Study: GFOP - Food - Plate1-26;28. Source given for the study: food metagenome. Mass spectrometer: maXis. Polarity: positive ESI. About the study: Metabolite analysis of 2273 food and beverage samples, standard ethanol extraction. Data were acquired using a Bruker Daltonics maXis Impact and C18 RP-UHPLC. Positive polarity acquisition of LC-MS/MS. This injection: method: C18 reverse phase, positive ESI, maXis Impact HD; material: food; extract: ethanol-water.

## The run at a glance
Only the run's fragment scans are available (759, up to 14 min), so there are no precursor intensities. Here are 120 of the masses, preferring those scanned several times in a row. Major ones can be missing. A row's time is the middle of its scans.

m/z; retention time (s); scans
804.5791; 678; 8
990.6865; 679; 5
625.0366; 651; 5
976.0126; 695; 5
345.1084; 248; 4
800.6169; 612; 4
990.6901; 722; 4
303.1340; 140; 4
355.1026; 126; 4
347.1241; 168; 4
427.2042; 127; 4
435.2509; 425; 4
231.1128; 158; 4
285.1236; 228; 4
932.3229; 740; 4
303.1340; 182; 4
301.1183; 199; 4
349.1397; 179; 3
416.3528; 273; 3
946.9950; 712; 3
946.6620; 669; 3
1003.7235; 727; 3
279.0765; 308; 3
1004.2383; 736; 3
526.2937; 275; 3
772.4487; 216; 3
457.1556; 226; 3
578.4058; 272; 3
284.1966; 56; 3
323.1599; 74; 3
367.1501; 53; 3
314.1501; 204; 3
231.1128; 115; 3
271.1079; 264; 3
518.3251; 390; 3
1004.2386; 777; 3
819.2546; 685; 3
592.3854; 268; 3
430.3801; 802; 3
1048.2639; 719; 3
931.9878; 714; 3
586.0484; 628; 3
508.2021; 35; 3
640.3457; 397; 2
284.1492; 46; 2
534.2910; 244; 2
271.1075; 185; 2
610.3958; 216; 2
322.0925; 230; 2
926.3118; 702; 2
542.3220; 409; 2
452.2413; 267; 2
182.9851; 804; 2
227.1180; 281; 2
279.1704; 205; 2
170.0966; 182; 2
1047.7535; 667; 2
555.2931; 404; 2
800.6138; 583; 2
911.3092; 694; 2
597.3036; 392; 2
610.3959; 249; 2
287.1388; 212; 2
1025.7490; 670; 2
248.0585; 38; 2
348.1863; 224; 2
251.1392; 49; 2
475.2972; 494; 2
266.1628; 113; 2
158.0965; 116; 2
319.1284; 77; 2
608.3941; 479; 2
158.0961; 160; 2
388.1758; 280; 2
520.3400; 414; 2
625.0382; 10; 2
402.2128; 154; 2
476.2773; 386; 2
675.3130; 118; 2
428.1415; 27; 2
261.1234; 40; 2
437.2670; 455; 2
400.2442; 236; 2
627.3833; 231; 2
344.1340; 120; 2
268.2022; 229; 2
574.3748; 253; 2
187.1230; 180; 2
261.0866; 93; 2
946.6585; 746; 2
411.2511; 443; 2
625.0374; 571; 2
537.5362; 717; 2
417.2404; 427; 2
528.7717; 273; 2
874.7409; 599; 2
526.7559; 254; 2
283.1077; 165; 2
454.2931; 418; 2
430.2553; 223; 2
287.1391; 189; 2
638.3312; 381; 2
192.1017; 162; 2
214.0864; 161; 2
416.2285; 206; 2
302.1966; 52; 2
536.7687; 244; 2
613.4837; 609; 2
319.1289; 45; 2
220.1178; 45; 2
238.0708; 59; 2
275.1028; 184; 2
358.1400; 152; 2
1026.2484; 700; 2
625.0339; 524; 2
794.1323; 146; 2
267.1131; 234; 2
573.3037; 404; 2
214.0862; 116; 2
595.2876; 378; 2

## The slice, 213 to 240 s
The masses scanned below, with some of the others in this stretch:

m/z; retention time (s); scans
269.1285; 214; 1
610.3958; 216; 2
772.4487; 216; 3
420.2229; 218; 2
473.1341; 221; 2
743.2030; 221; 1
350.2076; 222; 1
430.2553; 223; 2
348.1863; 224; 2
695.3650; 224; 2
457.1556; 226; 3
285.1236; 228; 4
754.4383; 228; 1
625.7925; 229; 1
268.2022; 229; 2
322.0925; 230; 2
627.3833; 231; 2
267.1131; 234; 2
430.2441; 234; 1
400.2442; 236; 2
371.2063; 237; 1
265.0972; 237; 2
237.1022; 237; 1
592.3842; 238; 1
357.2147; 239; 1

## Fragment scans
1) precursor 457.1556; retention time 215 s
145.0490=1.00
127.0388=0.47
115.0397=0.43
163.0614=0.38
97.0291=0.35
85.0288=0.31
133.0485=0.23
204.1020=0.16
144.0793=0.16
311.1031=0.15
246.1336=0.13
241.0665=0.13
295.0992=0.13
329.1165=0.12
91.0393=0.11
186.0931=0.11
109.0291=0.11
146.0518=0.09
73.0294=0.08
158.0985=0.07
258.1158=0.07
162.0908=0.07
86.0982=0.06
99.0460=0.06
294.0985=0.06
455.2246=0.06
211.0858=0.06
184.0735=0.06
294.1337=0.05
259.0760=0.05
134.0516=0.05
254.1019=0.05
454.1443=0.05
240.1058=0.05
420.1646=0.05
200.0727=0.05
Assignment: Small ions: 127.0388 C6H7O3+, 109.0291 C6H5O2+, 97.0291 C5H5O2+, 91.0393 C3H7O3+, 85.0288 C4H5O2+. No confident formula. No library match.

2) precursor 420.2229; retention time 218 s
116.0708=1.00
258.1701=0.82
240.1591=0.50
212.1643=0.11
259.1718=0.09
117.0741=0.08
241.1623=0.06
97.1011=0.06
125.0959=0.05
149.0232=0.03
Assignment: Ion C19H34NO9+, likely [M+H]+ of C19H33NO9; structure open.
Fragment ions:
- 258.1701 C13H24NO4+
- 240.1591 C13H22NO3+
- 212.1643 C12H22NO2+
- 125.0959 C8H13O+
- 116.0708 C5H10NO2+
- 97.1011 C7H13+

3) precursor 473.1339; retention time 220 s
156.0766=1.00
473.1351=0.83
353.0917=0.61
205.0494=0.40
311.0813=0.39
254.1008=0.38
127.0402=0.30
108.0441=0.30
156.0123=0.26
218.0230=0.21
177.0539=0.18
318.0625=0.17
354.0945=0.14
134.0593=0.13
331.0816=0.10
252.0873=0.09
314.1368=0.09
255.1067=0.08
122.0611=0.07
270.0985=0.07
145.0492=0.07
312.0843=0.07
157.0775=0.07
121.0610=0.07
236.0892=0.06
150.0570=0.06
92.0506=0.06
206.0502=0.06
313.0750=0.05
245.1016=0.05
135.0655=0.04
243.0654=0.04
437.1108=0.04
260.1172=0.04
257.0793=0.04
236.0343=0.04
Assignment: Ion C18H25N4O9S+, likely [M+H]+ of C18H24N4O9S; structure open.
Fragment ions:
- 473.1351 precursor
- 318.0625 C10H14N4O6S+•
- 311.0813 C12H15N4O4S+
- 270.0985 C12H16NO6+
- 252.0873 C12H14NO5+
- 245.1016 C11H17O6+
- 205.0494 C11H9O4+
- 177.0539 C10H9O3+
- 156.0766 C6H10N3O2+
- 156.0123 C6H6NO2S+
- 145.0492 C6H9O4+
- 134.0593 C8H8NO+
- 122.0611 C7H8NO+
- 121.0610 C3H9N2O3+
- 108.0441 C6H6NO+
Possible structures for C18H24N4O9S [M+H]+ (probability):
- COc1cc(NS(=O)(=O)c2ccc(NC3OC(CO)C(O)C(O)C3O)cc2)nc(OC)n1 (in silico), p=0.18
- none of these, p=0.82

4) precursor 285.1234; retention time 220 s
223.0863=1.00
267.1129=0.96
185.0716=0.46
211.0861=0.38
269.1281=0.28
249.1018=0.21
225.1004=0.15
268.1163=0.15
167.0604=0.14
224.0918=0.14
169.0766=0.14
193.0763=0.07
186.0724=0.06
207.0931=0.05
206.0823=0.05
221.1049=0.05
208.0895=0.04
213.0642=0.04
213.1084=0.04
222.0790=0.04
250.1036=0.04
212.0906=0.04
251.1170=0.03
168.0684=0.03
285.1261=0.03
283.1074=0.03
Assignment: Ion C16H17N2O3+, likely [M+H]+ of C16H16N2O3; structure open. Likely class: Harmala alkaloids.
Fragment ions:
- 285.1261 precursor
- 267.1129 C16H15N2O2+ loss of H2O
- 249.1018 C16H13N2O+ loss of 2 H2O
- 223.0863 C14H11N2O+ loss of C2H6O2
- 211.0861 C13H11N2O+ loss of C3H6O2
- 206.0823 C11H12NO3+ loss of C5H5N
- 193.0763 C13H9N2+ loss of C3H8O3
- 185.0716 C11H9N2O+
- 169.0766 C11H9N2+
- 167.0604 C11H7N2+
Possible structures for C16H16N2O3 [M+H]+ (probability):
- Fusarindole D, O=C(CCC(O)CO)c1nccc2c1[nH]c1ccccc12, p=0.18
- CC(O)C(O)CC(=O)c1nccc2c1[nH]c1ccccc12 (in silico), p=0.13
- Fusarindole E, O=C(c1nccc2c1[nH]c1ccccc12)C(O)CCCO, p=0.06
- none of these, p=0.63

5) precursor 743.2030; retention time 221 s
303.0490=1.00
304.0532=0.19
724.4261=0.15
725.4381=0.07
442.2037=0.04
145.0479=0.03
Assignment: Ion formula C32H39O20+; adduct and structure open. Likely class: Flavonoids.
Fragment ions:
- 303.0490 C15H11O7+

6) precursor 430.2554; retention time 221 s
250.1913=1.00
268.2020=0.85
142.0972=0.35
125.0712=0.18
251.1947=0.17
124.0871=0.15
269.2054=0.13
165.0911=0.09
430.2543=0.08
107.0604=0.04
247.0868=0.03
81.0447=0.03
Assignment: Ion C20H36N3O7+, likely [M+H]+ of C20H35N3O7; structure open. Likely class: Fatty Acyls.
Fragment ions:
- 430.2543 precursor
- 268.2020 C14H26N3O2+
- 250.1913 C14H24N3O+
- 165.0911 C10H13O2+
- 142.0972 C6H12N3O+
- 125.0712 C6H9N2O+
- 124.0871 C6H10N3+
Possible structures for C20H35N3O7 [M+H]+ (probability):
- CCCCCCCC(=O)NC(COC1OC(CO)C(O)C(O)C1O)Cc1cnc[nH]1 (in silico), p=0.22
- none of these, p=0.78

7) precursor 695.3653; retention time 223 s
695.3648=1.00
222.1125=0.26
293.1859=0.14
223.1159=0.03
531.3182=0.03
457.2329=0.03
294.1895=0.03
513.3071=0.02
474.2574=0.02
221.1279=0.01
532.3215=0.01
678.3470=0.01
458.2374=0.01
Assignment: Ion C37H51N4O9+, likely [M+H]+ of C37H50N4O9; structure open. Likely class: Phenols.
Fragment ions:
- 695.3648 precursor
- 531.3182 C28H43N4O6+
- 457.2329 C25H33N2O6+
- 293.1859 C16H25N2O3+
- 222.1125 C12H16NO3+
- 221.1279 C12H17N2O2+
Possible structures for C37H50N4O9 [M+H]+ (probability):
- NCCCN(CCCCN(CCCNC(=O)CCc1ccc(O)c(O)c1)C(=O)CCc1ccc(O)c(O)c1)C(=O)CCc1ccc(O)c(O)c1, p=0.19
- O=C(CCc1ccc(O)c(O)c1)NCCCNCCCCN(CCCNC(=O)CCc1ccc(O)c(O)c1)C(=O)CCc1ccc(O)c(O)c1 (in silico), p=0.19
- none of these, p=0.62

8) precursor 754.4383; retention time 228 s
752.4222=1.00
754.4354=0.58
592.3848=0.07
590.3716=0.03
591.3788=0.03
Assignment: Tentative composition C39H64NO13+. This ion alone may not settle the call.

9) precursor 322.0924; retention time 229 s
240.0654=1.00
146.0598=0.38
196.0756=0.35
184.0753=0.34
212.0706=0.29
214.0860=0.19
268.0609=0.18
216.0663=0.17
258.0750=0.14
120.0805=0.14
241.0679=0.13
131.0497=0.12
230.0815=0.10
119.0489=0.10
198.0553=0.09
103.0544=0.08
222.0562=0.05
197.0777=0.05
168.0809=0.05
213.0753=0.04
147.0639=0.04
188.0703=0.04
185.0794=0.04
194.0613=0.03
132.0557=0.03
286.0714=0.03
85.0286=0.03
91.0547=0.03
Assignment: Precursor ion composition C15H16NO7+; no structure assigned.
Fragment ions:
- 268.0609 C15H10NO4+ loss of 3 H2O
- 240.0654 C14H10NO3+
- 230.0815 C13H12NO3+ loss of C2H4O4
- 216.0663 C12H10NO3+
- 214.0860 C13H12NO2+
- 212.0706 C13H10NO2+
- 198.0553 C12H8NO2+
- 196.0756 C13H10NO+
- 184.0753 C12H10NO+
- 168.0809 C12H10N+
- 146.0598 C9H8NO+
- 131.0497 C9H7O+
- 120.0805 C8H10N+
- 119.0489 C8H7O+
- 103.0544 C8H7+

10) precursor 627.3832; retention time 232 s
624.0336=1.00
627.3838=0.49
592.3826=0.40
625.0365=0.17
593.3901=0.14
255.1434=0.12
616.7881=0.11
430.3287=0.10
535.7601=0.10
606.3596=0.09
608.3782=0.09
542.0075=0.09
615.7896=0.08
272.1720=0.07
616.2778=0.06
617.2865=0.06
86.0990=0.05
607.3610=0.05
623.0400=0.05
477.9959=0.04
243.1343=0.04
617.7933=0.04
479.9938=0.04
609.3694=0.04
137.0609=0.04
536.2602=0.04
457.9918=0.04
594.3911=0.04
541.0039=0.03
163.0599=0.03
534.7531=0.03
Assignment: Tentative composition C28H51N8O8+. A better scan would help confirm this. Much of the strong signal is not assigned to this ion.

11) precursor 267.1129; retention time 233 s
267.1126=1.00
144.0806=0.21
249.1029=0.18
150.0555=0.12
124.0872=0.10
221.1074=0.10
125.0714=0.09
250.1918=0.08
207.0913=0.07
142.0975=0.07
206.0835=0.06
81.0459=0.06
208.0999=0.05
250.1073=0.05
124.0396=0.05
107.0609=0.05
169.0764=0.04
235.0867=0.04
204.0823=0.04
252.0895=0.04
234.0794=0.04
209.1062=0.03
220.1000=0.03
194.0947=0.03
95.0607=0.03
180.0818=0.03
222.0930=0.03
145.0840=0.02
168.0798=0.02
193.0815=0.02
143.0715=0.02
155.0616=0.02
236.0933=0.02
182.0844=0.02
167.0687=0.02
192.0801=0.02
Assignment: Ion formula C16H15N2O2+; adduct and structure open.
Fragment ions:
- 267.1126 precursor
- 252.0895 C15H12N2O2+•
- 249.1029 C16H13N2O+ loss of H2O
- 235.0867 C15H11N2O+ loss of CH4O
- 234.0794 C15H10N2O+•
- 221.1074 C15H13N2+ loss of CH2O2
- 220.1000 C15H12N2+•
- 208.0999 C14H12N2+•
- 207.0913 C14H11N2+ loss of C2H4O2
- 206.0835 C14H10N2+•
- 192.0801 C14H10N+ loss of C2H5NO2
- 180.0818 C13H10N+ loss of C3H5NO2
- 169.0764 C11H9N2+ loss of C5H6O2
- 150.0555 C8H8NO2+
- 144.0806 C10H10N+
- 125.0714 C6H9N2O+
- 124.0396 C6H6NO2+
- 107.0609 C6H7N2+
- 95.0607 C5H7N2+

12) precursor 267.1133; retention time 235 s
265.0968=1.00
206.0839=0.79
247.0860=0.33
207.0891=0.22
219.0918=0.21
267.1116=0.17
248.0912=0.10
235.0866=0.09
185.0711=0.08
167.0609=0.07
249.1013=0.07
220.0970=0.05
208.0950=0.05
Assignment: Reads as metal adduct ion.

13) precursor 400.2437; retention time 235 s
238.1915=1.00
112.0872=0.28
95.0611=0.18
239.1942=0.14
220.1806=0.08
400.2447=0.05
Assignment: Ion C19H34N3O6+, likely [M+H]+ of C19H33N3O6; structure open.
Fragment ions:
- 400.2447 precursor
- 238.1915 C13H24N3O+
- 220.1806 C13H22N3+
- 112.0872 C5H10N3+
- 95.0611 C5H7N2+
Possible structures for C19H33N3O6 [M+H]+ (probability):
- CCCCCCCC(=O)NCCc1cncn1C1OC(CO)C(O)C(O)C1O (in silico), p=0.18
- none of these, p=0.82

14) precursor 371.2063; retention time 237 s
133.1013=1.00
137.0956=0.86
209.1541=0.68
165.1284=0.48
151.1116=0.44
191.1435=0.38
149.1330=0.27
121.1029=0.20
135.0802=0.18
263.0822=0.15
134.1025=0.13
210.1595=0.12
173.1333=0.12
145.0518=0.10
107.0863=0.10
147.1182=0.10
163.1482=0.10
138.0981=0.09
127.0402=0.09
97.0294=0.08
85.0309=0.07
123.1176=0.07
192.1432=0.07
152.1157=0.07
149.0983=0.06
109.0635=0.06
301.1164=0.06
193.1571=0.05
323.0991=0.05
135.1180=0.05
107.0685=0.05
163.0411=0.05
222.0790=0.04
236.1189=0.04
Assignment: Ion C19H31O7+, likely [M+H]+ of C19H30O7; structure open.
Fragment ions:
- 209.1541 C13H21O2+
- 191.1435 C13H19O+
- 173.1333 C13H17+
- 165.1284 C11H17O+
- 163.1482 C12H19+
- 151.1116 C10H15O+
- 149.1330 C11H17+
- 137.0956 C9H13O+
- 135.0802 C9H11O+
- 133.1013 C10H13+
- 123.1176 C9H15+
- 107.0863 C8H11+
- 97.0294 C5H5O2+

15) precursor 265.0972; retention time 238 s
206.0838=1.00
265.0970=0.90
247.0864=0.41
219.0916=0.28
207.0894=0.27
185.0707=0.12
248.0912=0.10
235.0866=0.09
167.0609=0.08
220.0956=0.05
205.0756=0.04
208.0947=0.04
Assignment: [M+H]+ of C16H12N2O2, probably Perlolyrine, OCc1ccc(-c2nccc3c2[nH]c2ccccc23)o1.
Fragment ions:
- 265.0970 precursor
- 247.0864 C16H11N2O+ loss of H2O
- 235.0866 C15H11N2O+ loss of CH2O
- 219.0916 C15H11N2+ loss of CH2O2
- 206.0838 C14H10N2+•
- 185.0707 C11H9N2O+ loss of C5H4O
- 167.0609 C11H7N2+ loss of C5H6O2
Possible structures for C16H12N2O2 [M+H]+ (probability):
- Perlolyrine, OCc1ccc(-c2nccc3c2[nH]c2ccccc23)o1, p=0.74
- none of these, p=0.26

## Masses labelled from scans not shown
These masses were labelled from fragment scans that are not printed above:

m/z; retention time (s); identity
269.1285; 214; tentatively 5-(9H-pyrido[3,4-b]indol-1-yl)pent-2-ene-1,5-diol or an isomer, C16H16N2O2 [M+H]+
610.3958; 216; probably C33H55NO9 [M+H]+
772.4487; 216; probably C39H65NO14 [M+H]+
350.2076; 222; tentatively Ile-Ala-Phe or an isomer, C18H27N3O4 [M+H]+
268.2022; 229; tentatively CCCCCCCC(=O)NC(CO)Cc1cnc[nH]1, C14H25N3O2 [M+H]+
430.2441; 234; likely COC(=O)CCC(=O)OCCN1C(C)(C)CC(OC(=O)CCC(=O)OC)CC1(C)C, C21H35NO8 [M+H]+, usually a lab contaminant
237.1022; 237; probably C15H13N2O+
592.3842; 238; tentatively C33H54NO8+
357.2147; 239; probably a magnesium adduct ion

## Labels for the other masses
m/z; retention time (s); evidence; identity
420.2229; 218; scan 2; probably C19H33NO9 [M+H]+
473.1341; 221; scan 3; probably C18H24N4O9S [M+H]+
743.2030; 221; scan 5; C32H39O20+
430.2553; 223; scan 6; probably C20H35N3O7 [M+H]+
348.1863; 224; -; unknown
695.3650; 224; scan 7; probably C37H50N4O9 [M+H]+
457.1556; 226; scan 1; unknown
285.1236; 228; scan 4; probably C16H16N2O3 [M+H]+
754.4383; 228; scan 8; tentatively C39H64NO13+
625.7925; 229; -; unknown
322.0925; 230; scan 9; C15H16NO7+
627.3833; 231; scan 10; tentatively C28H51N8O8+ (the spectrum may be mixed)
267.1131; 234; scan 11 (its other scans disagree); C16H15N2O2+
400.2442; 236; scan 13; probably C19H33N3O6 [M+H]+
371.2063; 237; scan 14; probably C19H30O7 [M+H]+
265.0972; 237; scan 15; likely Perlolyrine, C16H12N2O2 [M+H]+